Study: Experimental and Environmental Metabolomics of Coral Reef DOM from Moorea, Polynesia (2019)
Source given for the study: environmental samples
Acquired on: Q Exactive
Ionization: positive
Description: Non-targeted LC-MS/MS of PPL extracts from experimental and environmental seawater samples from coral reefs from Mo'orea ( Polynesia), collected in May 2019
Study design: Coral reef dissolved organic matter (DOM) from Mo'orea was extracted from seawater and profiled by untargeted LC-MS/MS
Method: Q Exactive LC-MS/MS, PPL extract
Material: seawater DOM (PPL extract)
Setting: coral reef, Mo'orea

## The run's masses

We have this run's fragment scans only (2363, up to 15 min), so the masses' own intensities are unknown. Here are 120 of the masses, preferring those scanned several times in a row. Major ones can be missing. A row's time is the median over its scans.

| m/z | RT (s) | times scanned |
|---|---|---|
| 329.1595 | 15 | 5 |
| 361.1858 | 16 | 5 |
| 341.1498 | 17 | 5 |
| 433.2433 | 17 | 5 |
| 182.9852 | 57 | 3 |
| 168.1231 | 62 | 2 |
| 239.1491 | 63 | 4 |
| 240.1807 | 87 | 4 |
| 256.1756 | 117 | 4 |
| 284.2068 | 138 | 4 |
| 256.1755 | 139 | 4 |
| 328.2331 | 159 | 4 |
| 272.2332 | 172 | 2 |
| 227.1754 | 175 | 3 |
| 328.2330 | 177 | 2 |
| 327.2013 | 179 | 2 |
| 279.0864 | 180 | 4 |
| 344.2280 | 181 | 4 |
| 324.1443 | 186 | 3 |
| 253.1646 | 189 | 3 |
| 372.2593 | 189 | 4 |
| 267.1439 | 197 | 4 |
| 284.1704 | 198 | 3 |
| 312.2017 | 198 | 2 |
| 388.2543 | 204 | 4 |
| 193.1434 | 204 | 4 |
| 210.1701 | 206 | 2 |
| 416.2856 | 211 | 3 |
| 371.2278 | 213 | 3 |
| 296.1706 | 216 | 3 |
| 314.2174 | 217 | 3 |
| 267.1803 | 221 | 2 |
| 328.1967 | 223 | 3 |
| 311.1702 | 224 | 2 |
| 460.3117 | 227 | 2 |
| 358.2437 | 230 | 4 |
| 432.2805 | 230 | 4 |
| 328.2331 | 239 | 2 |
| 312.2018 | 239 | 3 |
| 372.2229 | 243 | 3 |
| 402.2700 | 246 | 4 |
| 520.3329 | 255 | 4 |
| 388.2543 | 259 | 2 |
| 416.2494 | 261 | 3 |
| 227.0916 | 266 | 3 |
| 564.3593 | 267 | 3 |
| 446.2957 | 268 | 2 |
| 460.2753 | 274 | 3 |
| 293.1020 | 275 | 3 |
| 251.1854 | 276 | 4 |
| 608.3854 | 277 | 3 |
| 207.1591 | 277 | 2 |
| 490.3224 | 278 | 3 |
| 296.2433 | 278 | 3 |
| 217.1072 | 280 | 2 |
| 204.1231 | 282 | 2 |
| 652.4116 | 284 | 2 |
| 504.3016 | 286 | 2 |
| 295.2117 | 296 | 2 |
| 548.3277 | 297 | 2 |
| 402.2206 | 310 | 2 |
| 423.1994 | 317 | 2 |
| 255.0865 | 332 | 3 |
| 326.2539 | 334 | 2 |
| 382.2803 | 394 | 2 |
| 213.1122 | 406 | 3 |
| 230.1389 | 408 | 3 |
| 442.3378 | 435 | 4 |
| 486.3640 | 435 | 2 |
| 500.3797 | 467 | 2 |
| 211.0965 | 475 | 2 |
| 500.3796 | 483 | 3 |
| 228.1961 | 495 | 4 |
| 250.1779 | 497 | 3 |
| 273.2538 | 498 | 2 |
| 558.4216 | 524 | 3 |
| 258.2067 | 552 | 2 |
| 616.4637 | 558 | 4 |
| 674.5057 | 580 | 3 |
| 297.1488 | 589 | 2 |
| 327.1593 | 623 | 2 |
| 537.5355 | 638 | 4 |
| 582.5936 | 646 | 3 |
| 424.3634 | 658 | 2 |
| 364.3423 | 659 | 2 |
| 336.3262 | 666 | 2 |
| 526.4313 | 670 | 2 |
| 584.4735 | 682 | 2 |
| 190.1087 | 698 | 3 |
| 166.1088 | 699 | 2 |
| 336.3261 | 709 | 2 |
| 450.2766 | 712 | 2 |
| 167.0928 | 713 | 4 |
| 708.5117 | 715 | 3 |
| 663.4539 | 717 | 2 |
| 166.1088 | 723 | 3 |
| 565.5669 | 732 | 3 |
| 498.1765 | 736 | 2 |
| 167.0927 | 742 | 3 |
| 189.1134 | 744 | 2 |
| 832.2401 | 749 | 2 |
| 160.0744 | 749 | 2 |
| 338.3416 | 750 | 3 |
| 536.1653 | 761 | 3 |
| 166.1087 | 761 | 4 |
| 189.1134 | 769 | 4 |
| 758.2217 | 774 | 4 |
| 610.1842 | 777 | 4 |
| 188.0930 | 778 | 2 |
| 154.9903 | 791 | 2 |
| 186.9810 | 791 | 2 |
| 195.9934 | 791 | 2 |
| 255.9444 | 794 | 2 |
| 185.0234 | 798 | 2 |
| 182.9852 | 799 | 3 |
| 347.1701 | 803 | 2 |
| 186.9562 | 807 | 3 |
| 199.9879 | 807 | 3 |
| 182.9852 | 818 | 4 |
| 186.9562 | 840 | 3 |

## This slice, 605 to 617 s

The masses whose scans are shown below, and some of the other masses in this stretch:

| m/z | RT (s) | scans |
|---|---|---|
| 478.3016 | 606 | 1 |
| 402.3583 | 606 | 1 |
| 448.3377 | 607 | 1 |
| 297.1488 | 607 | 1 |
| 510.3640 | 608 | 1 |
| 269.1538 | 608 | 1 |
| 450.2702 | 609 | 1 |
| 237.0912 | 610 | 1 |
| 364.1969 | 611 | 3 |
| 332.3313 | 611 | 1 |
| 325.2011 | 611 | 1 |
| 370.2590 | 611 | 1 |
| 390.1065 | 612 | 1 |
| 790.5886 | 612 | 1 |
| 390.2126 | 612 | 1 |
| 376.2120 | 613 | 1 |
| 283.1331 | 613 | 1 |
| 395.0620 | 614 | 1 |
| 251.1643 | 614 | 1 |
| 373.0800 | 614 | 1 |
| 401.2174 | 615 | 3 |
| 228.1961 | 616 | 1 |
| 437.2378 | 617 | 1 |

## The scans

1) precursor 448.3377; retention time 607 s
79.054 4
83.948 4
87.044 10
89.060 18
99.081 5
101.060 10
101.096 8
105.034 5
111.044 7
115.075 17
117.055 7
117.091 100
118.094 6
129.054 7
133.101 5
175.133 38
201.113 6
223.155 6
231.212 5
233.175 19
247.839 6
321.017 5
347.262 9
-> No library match. No confident formula. Fragments with one fitting formula: 129.054 C6H9O3+, 117.091 C6H13O2+, 117.055 C5H9O3+, 115.075 C6H11O2+, 111.044 C6H7O2+, 101.096 C6H13O+, 101.060 C5H9O2+, 99.081 C6H11O+, 89.060 C4H9O2+, 87.044 C4H7O2+.

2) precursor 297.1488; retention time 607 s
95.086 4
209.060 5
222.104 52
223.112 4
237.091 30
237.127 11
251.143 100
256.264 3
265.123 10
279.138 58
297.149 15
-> The ion is C19H21O3+. Estimated probability 1.00.
Peak assignments:
- 297.149 precursor
- 279.138 C19H19O2+ loss of H2O
- 265.123 C18H17O2+ loss of CH4O
- 251.143 C18H19O+ loss of CH2O2
- 237.127 C17H17O+ loss of C2H4O2
- 237.091 C16H13O2+ loss of C3H8O
- 223.112 C16H15O+ loss of C3H6O2
- 222.104 C16H14O+•
- 209.060 C14H9O2+ loss of C5H12O

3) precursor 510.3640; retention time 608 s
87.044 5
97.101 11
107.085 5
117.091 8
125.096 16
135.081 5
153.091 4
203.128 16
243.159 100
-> Likely formula C25H48O9 ([M+NH4]+, ion C25H52NO9+). Estimated probability 0.97.
Peak assignments:
- 243.159 C13H23O4+
- 203.128 C10H19O4+
- 153.091 C9H13O2+
- 135.081 C9H11O+
- 125.096 C8H13O+
- 117.091 C6H13O2+
- 107.085 C8H11+
- 97.101 C7H13+
- 87.044 C4H7O2+

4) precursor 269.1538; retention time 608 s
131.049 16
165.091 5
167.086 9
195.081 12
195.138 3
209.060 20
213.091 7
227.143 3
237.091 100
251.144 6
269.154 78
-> Tentative composition C18H21O2+. A better scan would help confirm this. Much of the strong signal is not assigned to this ion.

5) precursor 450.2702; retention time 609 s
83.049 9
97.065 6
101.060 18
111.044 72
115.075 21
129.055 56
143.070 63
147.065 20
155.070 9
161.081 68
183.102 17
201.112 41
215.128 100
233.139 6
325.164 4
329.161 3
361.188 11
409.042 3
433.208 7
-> Likely formula C21H36O9 ([M+NH4]+, ion C21H40NO9+). Estimated probability 0.98.
Peak assignments:
- 233.139 C11H21O5+
- 215.128 C11H19O4+
- 201.112 C10H17O4+
- 183.102 C10H15O3+
- 161.081 C7H13O4+
- 155.070 C8H11O3+
- 147.065 C6H11O4+
- 143.070 C7H11O3+
- 129.055 C6H9O3+
- 115.075 C6H11O2+
- 111.044 C6H7O2+
- 101.060 C5H9O2+
- 97.065 C6H9O+
- 83.049 C5H7O+

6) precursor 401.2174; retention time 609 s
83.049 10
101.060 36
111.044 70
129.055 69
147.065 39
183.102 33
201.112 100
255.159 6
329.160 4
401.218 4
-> The ion is C20H33O8+. Estimated probability 1.00. Class: Carboxylic acids and derivatives.
Peak assignments:
- 401.218 precursor
- 255.159 C14H23O4+ loss of C6H10O4
- 201.112 C10H17O4+
- 183.102 C10H15O3+
- 147.065 C6H11O4+
- 129.055 C6H9O3+
- 111.044 C6H7O2+
- 101.060 C5H9O2+
- 83.049 C5H7O+

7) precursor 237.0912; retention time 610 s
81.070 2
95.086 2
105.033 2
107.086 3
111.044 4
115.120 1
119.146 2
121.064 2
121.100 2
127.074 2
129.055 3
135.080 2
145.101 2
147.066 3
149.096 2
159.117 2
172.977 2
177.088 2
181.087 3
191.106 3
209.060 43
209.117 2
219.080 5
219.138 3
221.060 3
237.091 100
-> Likely formula C16H12O2 ([M+H]+, ion C16H13O2+). A better scan would help confirm this. Estimated probability 0.73.
Peak assignments:
- 237.091 precursor
- 221.060 C15H9O2+ loss of CH4
- 219.080 C16H11O+ loss of H2O
- 209.060 C14H9O2+ loss of C2H4
- 121.064 C8H9O+ loss of C8H4O
- 111.044 C6H7O2+ loss of C10H6
- 105.033 C7H5O+ loss of C9H8O
Ranked candidates for C16H12O2 [M+H]+:
- 2-Ethylanthraquinone, CCc1ccc2c(c1)C(=O)c1ccccc1C2=O (7%)
- 1-prop-2-enylxanthen-9-one, C=CCc1cccc2oc3ccccc3c(=O)c12 (4%)
- none of these (89%)

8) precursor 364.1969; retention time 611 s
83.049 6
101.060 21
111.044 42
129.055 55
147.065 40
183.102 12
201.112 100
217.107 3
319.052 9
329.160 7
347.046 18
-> [M+NH4]+ of C16H26O8; a weak lead is 6-[4-(5-carboxypentanoyloxy)butoxy]-6-oxohexanoic acid, O=C(O)CCCCC(=O)OCCCCOC(=O)CCCCC(=O)O or something close to it. Estimated probability 0.51. Class: Carboxylic acids and derivatives.
Peak assignments:
- 329.160 C16H25O7+ loss of H2O + NH3
- 201.112 C10H17O4+ loss of C6H13NO4
- 183.102 C10H15O3+ loss of C6H15NO5
- 147.065 C6H11O4+
- 129.055 C6H9O3+
- 111.044 C6H7O2+
- 101.060 C5H9O2+
- 83.049 C5H7O+
Ranked candidates for C16H26O8 [M+NH4]+:
- 6-[4-(5-carboxypentanoyloxy)butoxy]-6-oxohexanoic acid, O=C(O)CCCCC(=O)OCCCCOC(=O)CCCCC(=O)O (41%)
- 6-[3-(5-carboxypentanoyloxy)butoxy]-6-oxohexanoic acid, CC(CCOC(=O)CCCCC(=O)O)OC(=O)CCCCC(=O)O (15%)
- none of these (44%)

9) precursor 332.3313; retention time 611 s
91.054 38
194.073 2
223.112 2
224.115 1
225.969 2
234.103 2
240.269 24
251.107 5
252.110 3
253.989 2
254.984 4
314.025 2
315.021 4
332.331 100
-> [M]+ of C23H42N; a weak lead is Benzyl-dimethyl-tetradecylammonium, CCCCCCCCCCCCCC[N+](C)(C)Cc1ccccc1 or something close to it. Estimated probability 0.57. Class: Benzene and substituted derivatives. A better scan would help confirm this.
Peak assignments:
- 332.331 precursor
- 240.269 C16H34N+ loss of C7H8
- 91.054 C7H7+

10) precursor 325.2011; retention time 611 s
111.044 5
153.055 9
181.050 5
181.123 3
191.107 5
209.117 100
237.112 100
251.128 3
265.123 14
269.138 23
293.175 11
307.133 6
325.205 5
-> Tentative composition C18H29O5+. Estimated probability 0.84.
Peak assignments:
- 293.175 C17H25O4+ loss of CH4O
- 269.138 C14H21O5+ loss of C4H8
- 237.112 C13H17O4+ loss of C5H12O
- 209.117 C12H17O3+ loss of C6H12O2
- 191.107 C12H15O2+ loss of C6H14O3
- 181.050 C9H9O4+ loss of C9H20O
- 153.055 C8H9O3+ loss of C10H20O2
- 111.044 C6H7O2+

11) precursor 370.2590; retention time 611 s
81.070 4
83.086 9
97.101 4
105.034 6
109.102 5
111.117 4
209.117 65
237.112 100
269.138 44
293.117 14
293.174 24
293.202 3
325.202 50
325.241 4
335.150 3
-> Tentative composition C20H36NO5+. Estimated probability 0.60.
Peak assignments:
- 325.202 C18H29O5+ loss of C2H7N
- 269.138 C14H21O5+ loss of C6H15N
- 209.117 C12H17O3+ loss of C8H19NO2
- 111.117 C8H15+
- 109.102 C8H13+
- 105.034 C7H5O+
- 97.101 C7H13+
- 83.086 C6H11+

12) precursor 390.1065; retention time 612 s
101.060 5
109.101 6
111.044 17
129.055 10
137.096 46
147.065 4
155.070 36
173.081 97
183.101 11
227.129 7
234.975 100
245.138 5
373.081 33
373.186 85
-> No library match. No confident formula. Mass differences fit NH3 to 373.081. Fragments with one fitting formula: 173.081 C8H13O4+, 155.070 C8H11O3+, 137.096 C9H13O+, 129.055 C6H9O3+, 111.044 C6H7O2+, 109.101 C8H13+, 101.060 C5H9O2+.

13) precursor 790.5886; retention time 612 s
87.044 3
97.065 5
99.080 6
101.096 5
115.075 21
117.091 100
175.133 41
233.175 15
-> [M+NH4]+ of C39H80O14, probably CC(O)COC(C)COC(C)COC(C)COC(C)COC(C)COC(C)COC(C)COC(C)COC(C)COC(C)COC(C)COC(C)CO. Estimated probability 0.76. Class: Organooxygen compounds.
Peak assignments:
- 233.175 C12H25O4+
- 175.133 C9H19O3+
- 117.091 C6H13O2+
- 115.075 C6H11O2+
- 101.096 C6H13O+
- 99.080 C6H11O+
- 97.065 C6H9O+
Ranked candidates for C39H80O14 [M+NH4]+:
- CC(O)COC(C)COC(C)COC(C)COC(C)COC(C)COC(C)COC(C)COC(C)COC(C)COC(C)COC(C)COC(C)CO (76%)
- none of these (24%)

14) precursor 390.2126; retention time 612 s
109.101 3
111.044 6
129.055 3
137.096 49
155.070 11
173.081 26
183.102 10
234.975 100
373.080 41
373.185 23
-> The ion is C18H32NO8+. A better scan would help confirm this. Much of the strong signal is not assigned to this ion.

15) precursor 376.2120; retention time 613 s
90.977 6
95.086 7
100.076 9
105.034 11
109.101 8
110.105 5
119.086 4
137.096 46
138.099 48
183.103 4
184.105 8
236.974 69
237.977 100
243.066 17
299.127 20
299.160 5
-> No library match. No confident formula. Fragments with one fitting formula: 137.096 C9H13O+, 109.101 C8H13+, 100.076 C5H10NO+, 95.086 C7H11+.

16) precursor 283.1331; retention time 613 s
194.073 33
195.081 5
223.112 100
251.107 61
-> Likely formula C18H18O3 ([M+H]+, ion C18H19O3+). Estimated probability 0.86.
Peak assignments:
- 251.107 C17H15O2+ loss of CH4O
- 223.112 C16H15O+ loss of C2H4O2
- 195.081 C14H11O+ loss of C4H8O2
- 194.073 C14H10O+•

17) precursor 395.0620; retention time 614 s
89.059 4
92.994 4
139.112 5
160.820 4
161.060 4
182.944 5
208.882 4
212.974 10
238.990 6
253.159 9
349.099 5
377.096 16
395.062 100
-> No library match. No confident formula. Fragments with one fitting formula: 139.112 C9H15O+, 89.059 C4H9O2+.

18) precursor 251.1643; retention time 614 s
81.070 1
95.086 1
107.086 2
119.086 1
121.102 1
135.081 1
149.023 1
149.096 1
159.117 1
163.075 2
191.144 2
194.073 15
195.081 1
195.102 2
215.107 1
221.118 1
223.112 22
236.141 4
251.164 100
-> The ion is C15H23O3+. A better scan would help confirm this.

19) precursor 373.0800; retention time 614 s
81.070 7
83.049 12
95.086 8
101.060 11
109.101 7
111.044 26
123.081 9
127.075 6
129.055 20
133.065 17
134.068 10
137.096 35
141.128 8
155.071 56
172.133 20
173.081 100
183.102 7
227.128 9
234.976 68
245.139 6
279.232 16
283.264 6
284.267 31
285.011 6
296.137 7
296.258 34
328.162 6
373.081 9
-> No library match. Ranked ion formulas (unconfirmed): C15H18ClN2O7+ 0.33. Fragments with one fitting formula: 173.081 C8H13O4+, 172.133 C9H18NO2+, 155.071 C8H11O3+, 141.128 C9H17O+, 137.096 C9H13O+, 133.065 C9H9O+, 129.055 C6H9O3+, 123.081 C8H11O+, 111.044 C6H7O2+, 109.101 C8H13+, 101.060 C5H9O2+, 95.086 C7H11+, 83.049 C5H7O+, 81.070 C6H9+.

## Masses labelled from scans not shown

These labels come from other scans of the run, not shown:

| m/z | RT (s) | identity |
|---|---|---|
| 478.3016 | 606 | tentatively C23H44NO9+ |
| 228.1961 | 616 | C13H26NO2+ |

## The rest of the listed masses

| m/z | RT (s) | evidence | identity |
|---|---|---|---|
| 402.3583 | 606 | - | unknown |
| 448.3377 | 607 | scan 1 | unknown |
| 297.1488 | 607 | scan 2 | C19H21O3+ |
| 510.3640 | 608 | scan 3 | probably C25H48O9 [M+NH4]+ |
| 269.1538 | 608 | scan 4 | tentatively C18H21O2+ (the spectrum may be mixed) |
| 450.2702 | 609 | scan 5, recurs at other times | probably C21H36O9 [M+NH4]+ (perhaps background, or a peak's tail) |
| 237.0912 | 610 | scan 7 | probably C16H12O2 [M+H]+ |
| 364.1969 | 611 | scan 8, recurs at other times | tentatively 6-[4-(5-carboxypentanoyloxy)butoxy]-6-oxohexanoic acid or an isomer, C16H26O8 [M+NH4]+, usually a lab contaminant (perhaps background, or a peak's tail) |
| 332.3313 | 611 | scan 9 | tentatively Benzyl-dimethyl-tetradecylammonium or an isomer, C23H42N [M]+, usually a lab contaminant |
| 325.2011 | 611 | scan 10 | tentatively C18H29O5+ |
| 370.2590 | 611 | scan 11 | tentatively C20H36NO5+ |
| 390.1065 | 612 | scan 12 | unknown |
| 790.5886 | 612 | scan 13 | likely CC(O)COC(C)COC(C)COC(C)COC(C)COC(C)COC(C)COC(C)COC(C)COC(C)COC(C)COC(C)COC(C)CO, C39H80O14 [M+NH4]+, usually a lab contaminant |
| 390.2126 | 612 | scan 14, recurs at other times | probably C18H32NO8+ (the spectrum may be mixed) (perhaps background, or a peak's tail) |
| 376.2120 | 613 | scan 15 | unknown |
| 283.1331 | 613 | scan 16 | probably C18H18O3 [M+H]+ |
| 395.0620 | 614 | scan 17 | unknown |
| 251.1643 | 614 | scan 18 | probably C15H23O3+ |
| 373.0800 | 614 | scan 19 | unknown |
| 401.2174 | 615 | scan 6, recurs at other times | C20H33O8+ (perhaps background, or a peak's tail) |
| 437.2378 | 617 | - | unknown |